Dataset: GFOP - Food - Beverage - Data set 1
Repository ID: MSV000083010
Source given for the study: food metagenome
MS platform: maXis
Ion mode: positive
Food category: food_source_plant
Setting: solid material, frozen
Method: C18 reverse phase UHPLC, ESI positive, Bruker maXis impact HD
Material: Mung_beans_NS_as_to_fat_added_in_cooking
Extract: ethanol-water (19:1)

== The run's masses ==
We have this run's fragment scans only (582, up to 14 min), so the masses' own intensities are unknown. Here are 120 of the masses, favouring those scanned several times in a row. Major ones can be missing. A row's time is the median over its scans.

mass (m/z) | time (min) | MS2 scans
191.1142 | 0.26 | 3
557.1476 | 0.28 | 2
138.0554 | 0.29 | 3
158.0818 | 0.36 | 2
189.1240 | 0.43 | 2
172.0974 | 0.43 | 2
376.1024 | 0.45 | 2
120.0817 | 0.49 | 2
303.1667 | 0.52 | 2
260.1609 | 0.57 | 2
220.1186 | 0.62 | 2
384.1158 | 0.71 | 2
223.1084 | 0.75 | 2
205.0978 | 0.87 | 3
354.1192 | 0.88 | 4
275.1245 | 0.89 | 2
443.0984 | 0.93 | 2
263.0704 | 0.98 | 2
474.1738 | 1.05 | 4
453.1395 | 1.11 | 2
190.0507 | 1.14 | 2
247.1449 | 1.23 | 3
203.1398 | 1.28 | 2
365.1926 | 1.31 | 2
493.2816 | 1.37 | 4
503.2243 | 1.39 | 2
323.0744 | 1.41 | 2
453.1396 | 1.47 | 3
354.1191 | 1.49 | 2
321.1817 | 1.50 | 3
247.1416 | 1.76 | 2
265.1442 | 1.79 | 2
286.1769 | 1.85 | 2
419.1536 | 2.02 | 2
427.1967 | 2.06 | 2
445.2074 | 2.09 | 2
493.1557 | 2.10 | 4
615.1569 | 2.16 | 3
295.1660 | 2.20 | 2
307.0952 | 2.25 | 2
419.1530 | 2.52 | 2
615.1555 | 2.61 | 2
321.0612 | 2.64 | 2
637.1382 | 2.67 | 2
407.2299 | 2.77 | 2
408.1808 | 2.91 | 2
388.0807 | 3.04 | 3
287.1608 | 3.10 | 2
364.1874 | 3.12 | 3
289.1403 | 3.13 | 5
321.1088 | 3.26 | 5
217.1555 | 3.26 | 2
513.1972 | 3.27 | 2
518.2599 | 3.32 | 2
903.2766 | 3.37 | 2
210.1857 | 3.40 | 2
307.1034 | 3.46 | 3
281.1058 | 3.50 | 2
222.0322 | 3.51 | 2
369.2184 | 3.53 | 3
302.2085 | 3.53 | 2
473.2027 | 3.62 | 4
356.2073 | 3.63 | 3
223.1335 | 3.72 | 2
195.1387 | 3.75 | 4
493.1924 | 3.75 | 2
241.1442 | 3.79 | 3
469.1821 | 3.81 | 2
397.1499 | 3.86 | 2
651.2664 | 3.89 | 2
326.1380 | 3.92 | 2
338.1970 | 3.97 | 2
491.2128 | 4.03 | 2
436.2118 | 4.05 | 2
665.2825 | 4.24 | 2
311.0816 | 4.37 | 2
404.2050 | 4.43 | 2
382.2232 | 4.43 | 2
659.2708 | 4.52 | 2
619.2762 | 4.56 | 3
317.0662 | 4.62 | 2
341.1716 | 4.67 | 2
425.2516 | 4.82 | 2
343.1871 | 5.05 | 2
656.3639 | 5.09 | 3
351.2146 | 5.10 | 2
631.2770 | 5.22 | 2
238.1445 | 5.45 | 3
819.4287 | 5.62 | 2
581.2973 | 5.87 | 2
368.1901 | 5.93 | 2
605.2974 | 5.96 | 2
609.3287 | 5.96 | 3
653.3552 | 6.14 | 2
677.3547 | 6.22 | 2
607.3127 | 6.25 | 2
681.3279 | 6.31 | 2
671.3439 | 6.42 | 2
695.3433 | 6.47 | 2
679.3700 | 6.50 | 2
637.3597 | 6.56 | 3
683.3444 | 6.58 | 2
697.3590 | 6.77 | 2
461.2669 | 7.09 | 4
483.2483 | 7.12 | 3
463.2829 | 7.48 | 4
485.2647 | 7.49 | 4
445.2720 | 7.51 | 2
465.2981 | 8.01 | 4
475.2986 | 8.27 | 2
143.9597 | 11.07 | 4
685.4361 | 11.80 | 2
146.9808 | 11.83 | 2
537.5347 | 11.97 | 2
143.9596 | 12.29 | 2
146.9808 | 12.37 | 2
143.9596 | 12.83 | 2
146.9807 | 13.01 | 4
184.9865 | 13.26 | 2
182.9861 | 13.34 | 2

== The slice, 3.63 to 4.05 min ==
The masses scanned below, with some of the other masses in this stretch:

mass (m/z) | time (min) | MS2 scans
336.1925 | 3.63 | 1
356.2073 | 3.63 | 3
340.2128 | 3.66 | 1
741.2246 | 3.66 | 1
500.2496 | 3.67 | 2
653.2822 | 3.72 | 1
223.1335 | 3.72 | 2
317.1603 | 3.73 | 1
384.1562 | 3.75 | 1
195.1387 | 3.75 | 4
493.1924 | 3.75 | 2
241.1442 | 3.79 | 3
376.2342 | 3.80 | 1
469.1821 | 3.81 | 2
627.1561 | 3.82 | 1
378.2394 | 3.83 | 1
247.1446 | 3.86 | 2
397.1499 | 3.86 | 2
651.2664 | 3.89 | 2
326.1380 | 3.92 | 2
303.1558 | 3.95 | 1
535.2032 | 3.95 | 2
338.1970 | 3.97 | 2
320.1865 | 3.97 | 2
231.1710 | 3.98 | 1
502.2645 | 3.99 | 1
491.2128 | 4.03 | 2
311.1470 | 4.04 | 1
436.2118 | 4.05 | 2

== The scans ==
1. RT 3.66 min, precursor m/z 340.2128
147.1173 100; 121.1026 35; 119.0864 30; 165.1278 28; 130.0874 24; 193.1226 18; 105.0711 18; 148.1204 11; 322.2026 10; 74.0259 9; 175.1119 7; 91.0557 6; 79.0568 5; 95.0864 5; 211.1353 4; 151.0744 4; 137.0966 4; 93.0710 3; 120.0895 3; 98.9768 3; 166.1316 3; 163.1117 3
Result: The ion is C18H30NO5+.

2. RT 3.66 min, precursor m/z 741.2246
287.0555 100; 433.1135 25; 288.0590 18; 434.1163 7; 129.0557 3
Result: Likely formula C33H40O19 ([M+H]+, ion C33H41O19+). Likely class: Flavonoids.
Possible structures for C33H40O19 [M+H]+ (probability): CC1OC(Oc2cc(O)c3c(=O)c(OC4OC(C)C(O)C(O)C4OC4OC(CO)C(O)C(O)C4O)c(-c4ccc(O)cc4)oc3c2)C(O)C(O)C1O, p=0.13; CC1OC(Oc2cc(O)c3c(=O)c(OC4OC(C)C(OC5OC(CO)C(O)C(O)C5O)C(O)C4O)c(-c4ccc(O)cc4)oc3c2)C(O)C(O)C1O, p=0.13; Kaempferol-3-Glucoside-2''-Rhamnoside-7-Rhamnoside, CC1OC(Oc2cc(O)c3c(=O)c(OC4OC(CO)C(O)C(O)C4OC4OC(C)C(O)C(O)C4O)c(-c4ccc(O)cc4)oc3c2)C(O)C(O)C1O, p=0.08; CC1OC(Oc2c(-c3ccc(O)cc3)oc3cc(OC4OC(CO)C(O)C(O)C4OC4OC(C)C(O)C(O)C4O)cc(O)c3c2=O)C(O)C(O)C1O, p=0.08; something else, p=0.58

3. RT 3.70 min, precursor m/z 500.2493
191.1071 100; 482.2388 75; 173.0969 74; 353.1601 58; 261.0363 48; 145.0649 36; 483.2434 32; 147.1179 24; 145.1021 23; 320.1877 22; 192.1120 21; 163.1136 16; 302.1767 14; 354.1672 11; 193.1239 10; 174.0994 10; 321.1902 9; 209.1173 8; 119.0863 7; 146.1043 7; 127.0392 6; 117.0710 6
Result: Fragments: 482.2388 C24H36NO9+, 353.1601 C18H25O7+, 191.1071 C12H15O2+, 173.0969 C12H13O+, 147.1179 C11H15+, 145.0649 C10H9O+. Best ion formula, uncertain: C24H38NO10+.

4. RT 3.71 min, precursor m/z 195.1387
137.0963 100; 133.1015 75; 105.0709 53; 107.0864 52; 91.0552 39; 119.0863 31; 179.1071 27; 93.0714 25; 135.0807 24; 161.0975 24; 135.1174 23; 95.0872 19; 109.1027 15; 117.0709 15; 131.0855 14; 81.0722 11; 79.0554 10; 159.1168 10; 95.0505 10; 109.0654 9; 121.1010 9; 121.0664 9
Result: Likely formula C12H18O2 ([M+H]+, ion C12H19O2+).
Possible structures for C12H18O2 [M+H]+ (probability): C=C(C)C1CC=C(C)C(OC(C)=O)C1, p=0.14; Myrtenyl acetate, CC(=O)OCC1=CCC2CC1C2(C)C, p=0.04; something else, p=0.82

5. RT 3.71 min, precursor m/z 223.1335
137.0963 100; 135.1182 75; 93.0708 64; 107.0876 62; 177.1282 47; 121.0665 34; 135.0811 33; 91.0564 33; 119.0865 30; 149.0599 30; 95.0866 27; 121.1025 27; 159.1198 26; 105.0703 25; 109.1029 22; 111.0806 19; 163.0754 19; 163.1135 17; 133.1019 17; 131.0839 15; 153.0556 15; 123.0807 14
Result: Likely formula C13H18O3 ([M+H]+, ion C13H19O3+).

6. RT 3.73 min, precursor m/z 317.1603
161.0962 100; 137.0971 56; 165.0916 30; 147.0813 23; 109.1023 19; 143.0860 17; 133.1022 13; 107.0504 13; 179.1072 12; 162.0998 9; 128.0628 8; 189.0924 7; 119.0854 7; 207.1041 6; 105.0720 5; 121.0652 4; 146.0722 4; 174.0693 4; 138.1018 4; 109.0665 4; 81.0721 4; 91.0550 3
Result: Fragments: 161.0962 C11H13O+, 137.0971 C9H13O+. Best ion formula, uncertain: C15H25O7+.

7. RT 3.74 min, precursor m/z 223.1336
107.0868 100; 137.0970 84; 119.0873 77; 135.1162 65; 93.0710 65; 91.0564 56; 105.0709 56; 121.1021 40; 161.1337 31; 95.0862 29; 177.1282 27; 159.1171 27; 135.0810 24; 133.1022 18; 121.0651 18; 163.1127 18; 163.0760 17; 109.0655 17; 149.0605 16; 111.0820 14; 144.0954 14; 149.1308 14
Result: Peaks explained: 161.1337 C12H17+, 137.0970 C9H13O+, 121.1021 C9H13+, 107.0868 C8H11+, 105.0709 C8H9+, 93.0710 C7H9+. Likely formula C13H18O3 ([M+H]+, ion C13H19O3+).

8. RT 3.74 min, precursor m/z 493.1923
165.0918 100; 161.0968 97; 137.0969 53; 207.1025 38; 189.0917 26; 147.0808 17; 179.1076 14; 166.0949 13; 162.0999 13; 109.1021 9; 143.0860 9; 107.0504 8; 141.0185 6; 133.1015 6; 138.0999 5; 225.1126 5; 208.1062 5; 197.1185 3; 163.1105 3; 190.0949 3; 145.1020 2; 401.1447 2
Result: The ion is C21H33O13+.

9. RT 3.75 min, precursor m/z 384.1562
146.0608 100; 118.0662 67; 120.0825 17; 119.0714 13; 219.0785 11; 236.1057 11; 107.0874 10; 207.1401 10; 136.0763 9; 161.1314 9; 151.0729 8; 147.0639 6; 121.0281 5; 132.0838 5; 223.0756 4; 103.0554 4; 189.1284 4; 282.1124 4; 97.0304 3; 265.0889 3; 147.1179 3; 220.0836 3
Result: Peaks explained: 219.0785 C11H11N2O3+, 151.0729 C4H11N2O4+, 146.0608 C9H8NO+, 136.0763 C8H10NO+, 121.0281 C7H5O2+, 118.0662 C8H8N+. Best ion formula, uncertain: C20H22N3O5+.

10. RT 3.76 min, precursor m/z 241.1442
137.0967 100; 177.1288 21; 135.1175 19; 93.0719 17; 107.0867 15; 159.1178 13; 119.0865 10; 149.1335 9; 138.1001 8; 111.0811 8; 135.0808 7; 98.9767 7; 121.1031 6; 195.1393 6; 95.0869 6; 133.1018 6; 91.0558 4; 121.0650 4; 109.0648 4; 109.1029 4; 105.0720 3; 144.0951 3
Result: Likely formula C13H20O4 ([M+H]+, ion C13H21O4+).

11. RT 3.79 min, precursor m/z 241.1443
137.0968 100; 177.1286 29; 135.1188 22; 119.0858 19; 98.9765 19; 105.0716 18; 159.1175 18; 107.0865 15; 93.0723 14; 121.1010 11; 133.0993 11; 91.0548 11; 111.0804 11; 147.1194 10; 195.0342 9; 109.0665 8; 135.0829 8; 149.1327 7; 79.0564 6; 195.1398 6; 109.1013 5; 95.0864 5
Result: Likely formula C13H20O4 ([M+H]+, ion C13H21O4+).

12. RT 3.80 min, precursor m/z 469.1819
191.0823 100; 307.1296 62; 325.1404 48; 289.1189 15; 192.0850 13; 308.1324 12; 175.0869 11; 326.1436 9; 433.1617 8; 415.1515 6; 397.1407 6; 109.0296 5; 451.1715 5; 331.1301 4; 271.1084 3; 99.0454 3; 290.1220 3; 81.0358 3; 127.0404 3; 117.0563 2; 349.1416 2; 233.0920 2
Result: Assigned product ions: 325.1404 C15H21N2O6+, 307.1296 C15H19N2O5+, 191.0823 C10H11N2O2+. Best ion formula, uncertain: C21H29N2O10+.

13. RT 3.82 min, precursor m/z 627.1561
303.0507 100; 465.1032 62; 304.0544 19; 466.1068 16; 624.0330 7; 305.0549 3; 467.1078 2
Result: The ion is C27H31O17+. Likely class: Flavonoids.
Possible structures (probability): Delphinidin 3,5-diglucoside, OCC1OC(Oc2cc3c(OC4OC(CO)C(O)C(O)C4O)cc(O)cc3[o+]c2-c2cc(O)c(O)c(O)c2)C(O)C(O)C1O as [M]+, p=0.17; q-Gal-glu, O=c1c(OC2OC(CO)C(O)C(O)C2O)c(-c2ccc(O)c(O)c2)oc2cc(OC3OC(CO)C(O)C(O)C3O)cc(O)c12 as [M+H]+, p=0.08; something else, p=0.75

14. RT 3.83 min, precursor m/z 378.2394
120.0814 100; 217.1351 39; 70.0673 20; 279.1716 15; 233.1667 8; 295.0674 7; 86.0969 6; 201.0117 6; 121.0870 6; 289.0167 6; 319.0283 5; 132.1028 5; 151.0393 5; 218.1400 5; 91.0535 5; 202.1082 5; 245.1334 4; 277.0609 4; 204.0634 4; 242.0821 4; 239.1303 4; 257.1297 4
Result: Likely formula C20H31N3O4 ([M+H]+, ion C20H32N3O4+). Likely class: Polypeptides. A better scan would help confirm this.
Possible structures for C20H31N3O4 [M+H]+ (probability): Val-Leu-Phe, CC(C)CC(NC(=O)C(N)C(C)C)C(=O)NC(Cc1ccccc1)C(=O)O, p=0.17; Val-Ile-Phe, CCC(C)C(NC(=O)C(N)C(C)C)C(=O)NC(Cc1ccccc1)C(=O)O, p=0.07; something else, p=0.76

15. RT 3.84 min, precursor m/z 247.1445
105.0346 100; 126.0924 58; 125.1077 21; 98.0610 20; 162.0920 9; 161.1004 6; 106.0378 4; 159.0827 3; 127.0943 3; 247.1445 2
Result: The ion is C14H19N2O2+. Likely class: Benzene and substituted derivatives.

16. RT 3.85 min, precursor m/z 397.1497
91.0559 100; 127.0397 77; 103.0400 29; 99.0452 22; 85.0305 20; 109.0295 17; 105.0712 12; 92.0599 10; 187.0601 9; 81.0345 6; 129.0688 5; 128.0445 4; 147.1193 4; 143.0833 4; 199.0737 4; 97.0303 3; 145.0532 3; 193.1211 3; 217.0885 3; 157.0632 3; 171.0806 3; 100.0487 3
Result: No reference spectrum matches. No confident formula. Fragments with one fitting formula: 109.0295 C6H5O2+, 105.0712 C8H9+, 103.0400 C4H7O3+, 99.0452 C5H7O2+, 81.0345 C5H5O+.

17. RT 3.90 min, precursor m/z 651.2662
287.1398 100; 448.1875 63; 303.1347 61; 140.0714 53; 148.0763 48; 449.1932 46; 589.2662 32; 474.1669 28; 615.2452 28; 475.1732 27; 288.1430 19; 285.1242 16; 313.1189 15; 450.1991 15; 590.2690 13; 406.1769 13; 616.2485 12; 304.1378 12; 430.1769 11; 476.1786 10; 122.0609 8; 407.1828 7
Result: Likely formula C33H38N4O10 ([M+H]+, ion C33H39N4O10+). Likely class: Tetrapyrroles and derivatives.

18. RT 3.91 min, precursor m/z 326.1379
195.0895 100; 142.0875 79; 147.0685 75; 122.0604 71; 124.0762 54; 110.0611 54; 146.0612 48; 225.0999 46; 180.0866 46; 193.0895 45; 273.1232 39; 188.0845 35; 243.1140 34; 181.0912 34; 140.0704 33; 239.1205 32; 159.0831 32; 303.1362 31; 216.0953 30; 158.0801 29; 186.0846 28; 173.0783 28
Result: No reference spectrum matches. No confident formula. Fragments with one fitting formula: 142.0875 C7H12NO2+, 110.0611 C6H8NO+.

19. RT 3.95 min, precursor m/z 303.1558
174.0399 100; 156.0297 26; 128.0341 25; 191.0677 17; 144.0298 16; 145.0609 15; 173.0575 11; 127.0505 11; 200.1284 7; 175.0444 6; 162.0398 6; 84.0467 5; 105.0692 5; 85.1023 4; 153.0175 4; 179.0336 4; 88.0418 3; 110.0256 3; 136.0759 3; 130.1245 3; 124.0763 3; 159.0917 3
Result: Likely formula C13H22N2O6 ([M+H]+, ion C13H23N2O6+). Likely class: Carboxylic acids and derivatives.

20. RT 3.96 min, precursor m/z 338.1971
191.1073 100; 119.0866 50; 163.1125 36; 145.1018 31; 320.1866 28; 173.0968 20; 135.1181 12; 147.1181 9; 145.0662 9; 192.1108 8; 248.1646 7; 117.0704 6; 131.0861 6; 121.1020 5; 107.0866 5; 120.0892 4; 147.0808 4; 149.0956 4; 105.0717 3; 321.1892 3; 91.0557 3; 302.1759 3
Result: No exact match. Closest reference: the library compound, CCC1CC2C(=O)CCC2C(C(=O)N=C(C(=O)O)C(C)CC)C1 ([M+H]+ 322.2013), shifted by +15.9949 (+O). That gives C18H27NO5 ([M+H]+). Treat the relationship as a lead only.

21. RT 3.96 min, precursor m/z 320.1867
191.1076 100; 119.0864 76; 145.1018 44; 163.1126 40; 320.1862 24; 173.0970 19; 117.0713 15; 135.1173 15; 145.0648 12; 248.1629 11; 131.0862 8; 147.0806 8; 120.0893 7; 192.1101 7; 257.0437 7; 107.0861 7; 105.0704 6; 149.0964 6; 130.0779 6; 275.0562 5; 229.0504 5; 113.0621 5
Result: Elutes with scan 20, and together they fit one molecule, C18H27NO5, as [M+H]+ there and [M+H-H2O]+ here. So this ion is probably C18H26NO4+.

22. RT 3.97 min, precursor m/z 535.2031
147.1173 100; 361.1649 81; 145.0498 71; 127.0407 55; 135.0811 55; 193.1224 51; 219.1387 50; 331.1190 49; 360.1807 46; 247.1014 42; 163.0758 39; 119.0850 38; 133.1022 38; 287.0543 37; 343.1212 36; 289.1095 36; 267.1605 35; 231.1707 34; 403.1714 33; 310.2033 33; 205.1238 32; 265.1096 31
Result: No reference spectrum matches. No confident formula. Fragments with one fitting formula: 147.1173 C11H15+, 133.1022 C10H13+.

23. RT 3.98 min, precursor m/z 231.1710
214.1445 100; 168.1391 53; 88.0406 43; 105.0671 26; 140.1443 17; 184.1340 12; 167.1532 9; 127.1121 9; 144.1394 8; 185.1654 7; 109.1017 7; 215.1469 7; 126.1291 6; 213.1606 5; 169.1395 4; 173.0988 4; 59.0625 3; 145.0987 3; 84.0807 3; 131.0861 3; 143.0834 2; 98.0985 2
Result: The ion is C11H23N2O3+. Likely class: Carboxylic acids and derivatives.

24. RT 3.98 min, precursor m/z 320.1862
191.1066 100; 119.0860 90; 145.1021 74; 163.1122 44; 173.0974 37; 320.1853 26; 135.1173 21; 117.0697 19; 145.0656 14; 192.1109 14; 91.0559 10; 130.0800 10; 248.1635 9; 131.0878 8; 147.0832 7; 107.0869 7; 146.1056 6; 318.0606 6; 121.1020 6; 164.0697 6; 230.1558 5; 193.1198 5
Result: Appears at about the same time as scan 20, and together they fit one molecule, C18H27NO5, as [M+H]+ there and [M+H-H2O]+ here. So this ion is probably C18H26NO4+.

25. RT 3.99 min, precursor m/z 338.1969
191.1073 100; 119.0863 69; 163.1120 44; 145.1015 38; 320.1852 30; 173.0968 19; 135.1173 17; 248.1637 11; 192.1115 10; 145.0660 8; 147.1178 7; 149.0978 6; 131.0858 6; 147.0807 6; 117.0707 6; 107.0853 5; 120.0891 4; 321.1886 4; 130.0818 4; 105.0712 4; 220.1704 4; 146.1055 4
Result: Peaks explained: 320.1852 C18H26NO4+, 191.1073 C12H15O2+, 173.0968 C12H13O+, 163.1120 C11H15O+, 145.1015 C11H13+, 119.0863 C9H11+. Level 3: related to the [M+H]+ ion of a known compound, CCC1CC2C(=O)CCC2C(C(=O)N=C(C(=O)O)C(C)CC)C1, with +O (+15.9949 Da). Ion C18H28NO5+, neutral C18H27NO5. The link is tentative.

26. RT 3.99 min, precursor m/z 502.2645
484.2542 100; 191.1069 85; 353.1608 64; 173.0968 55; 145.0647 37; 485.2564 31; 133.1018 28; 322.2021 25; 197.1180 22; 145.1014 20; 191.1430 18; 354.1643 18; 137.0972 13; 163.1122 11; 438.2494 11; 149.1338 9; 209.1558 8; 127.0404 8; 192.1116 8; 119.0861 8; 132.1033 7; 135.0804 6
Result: Assigned product ions: 484.2542 C24H38NO9+, 191.1069 C12H15O2+. Best ion formula, uncertain: C24H40NO10+.

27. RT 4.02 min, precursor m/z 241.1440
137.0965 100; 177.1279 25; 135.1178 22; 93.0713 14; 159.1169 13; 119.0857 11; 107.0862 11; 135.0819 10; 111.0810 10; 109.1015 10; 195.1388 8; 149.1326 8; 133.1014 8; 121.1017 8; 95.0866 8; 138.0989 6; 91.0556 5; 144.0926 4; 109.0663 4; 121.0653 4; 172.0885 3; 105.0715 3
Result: Assigned ions: 177.1279 C12H17O+, 159.1169 C12H15+, 137.0965 C9H13O+, 135.1178 C10H15+, 119.0857 C9H11+, 93.0713 C7H9+. Likely formula C13H20O4 ([M+H]+, ion C13H21O4+).

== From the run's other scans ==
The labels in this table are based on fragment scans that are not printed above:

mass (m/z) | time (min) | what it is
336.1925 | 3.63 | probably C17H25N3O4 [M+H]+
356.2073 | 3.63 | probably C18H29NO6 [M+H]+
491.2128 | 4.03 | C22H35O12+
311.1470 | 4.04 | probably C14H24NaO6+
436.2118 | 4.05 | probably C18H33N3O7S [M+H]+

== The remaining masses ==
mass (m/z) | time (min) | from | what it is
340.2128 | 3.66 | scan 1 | C18H30NO5+
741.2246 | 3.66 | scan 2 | probably C33H40O19 [M+H]+
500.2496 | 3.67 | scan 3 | tentatively C24H38NO10+
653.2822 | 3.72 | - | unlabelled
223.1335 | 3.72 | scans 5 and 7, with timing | probably [M+H-H2O]+ of the molecule that gives 241.1442 (C13H20O4)
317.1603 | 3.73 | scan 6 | tentatively C15H25O7+
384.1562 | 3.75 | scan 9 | tentatively C20H22N3O5+
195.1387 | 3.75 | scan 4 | probably C12H18O2 [M+H]+
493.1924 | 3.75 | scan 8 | C21H33O13+
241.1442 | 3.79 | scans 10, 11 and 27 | probably C13H20O4 [M+H]+
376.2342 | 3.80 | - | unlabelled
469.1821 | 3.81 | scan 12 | tentatively C21H29N2O10+
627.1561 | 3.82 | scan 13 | C27H31O17+
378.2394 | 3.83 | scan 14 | probably C20H31N3O4 [M+H]+
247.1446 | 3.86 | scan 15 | C14H19N2O2+
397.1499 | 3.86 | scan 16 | unlabelled
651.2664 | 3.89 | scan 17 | probably C33H38N4O10 [M+H]+
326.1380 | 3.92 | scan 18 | unlabelled
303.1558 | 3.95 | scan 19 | probably C13H22N2O6 [M+H]+
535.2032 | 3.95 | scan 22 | unlabelled
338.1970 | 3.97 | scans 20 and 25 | probably C18H27NO5 [M+H]+
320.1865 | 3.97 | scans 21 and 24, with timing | probably [M+H-H2O]+ of the molecule that gives 338.1970 (C18H27NO5)
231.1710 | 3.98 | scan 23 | C11H23N2O3+
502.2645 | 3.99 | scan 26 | tentatively C24H40NO10+

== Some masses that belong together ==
- At 3.79 min, 2 masses probably come from one molecule, C13H20O4: 241.1442 [M+H]+ and 223.1335 [M+H-H2O]+.
- At 3.97 min, 2 masses probably come from one molecule, C18H27NO5: 338.1970 [M+H]+ and 320.1865 [M+H-H2O]+.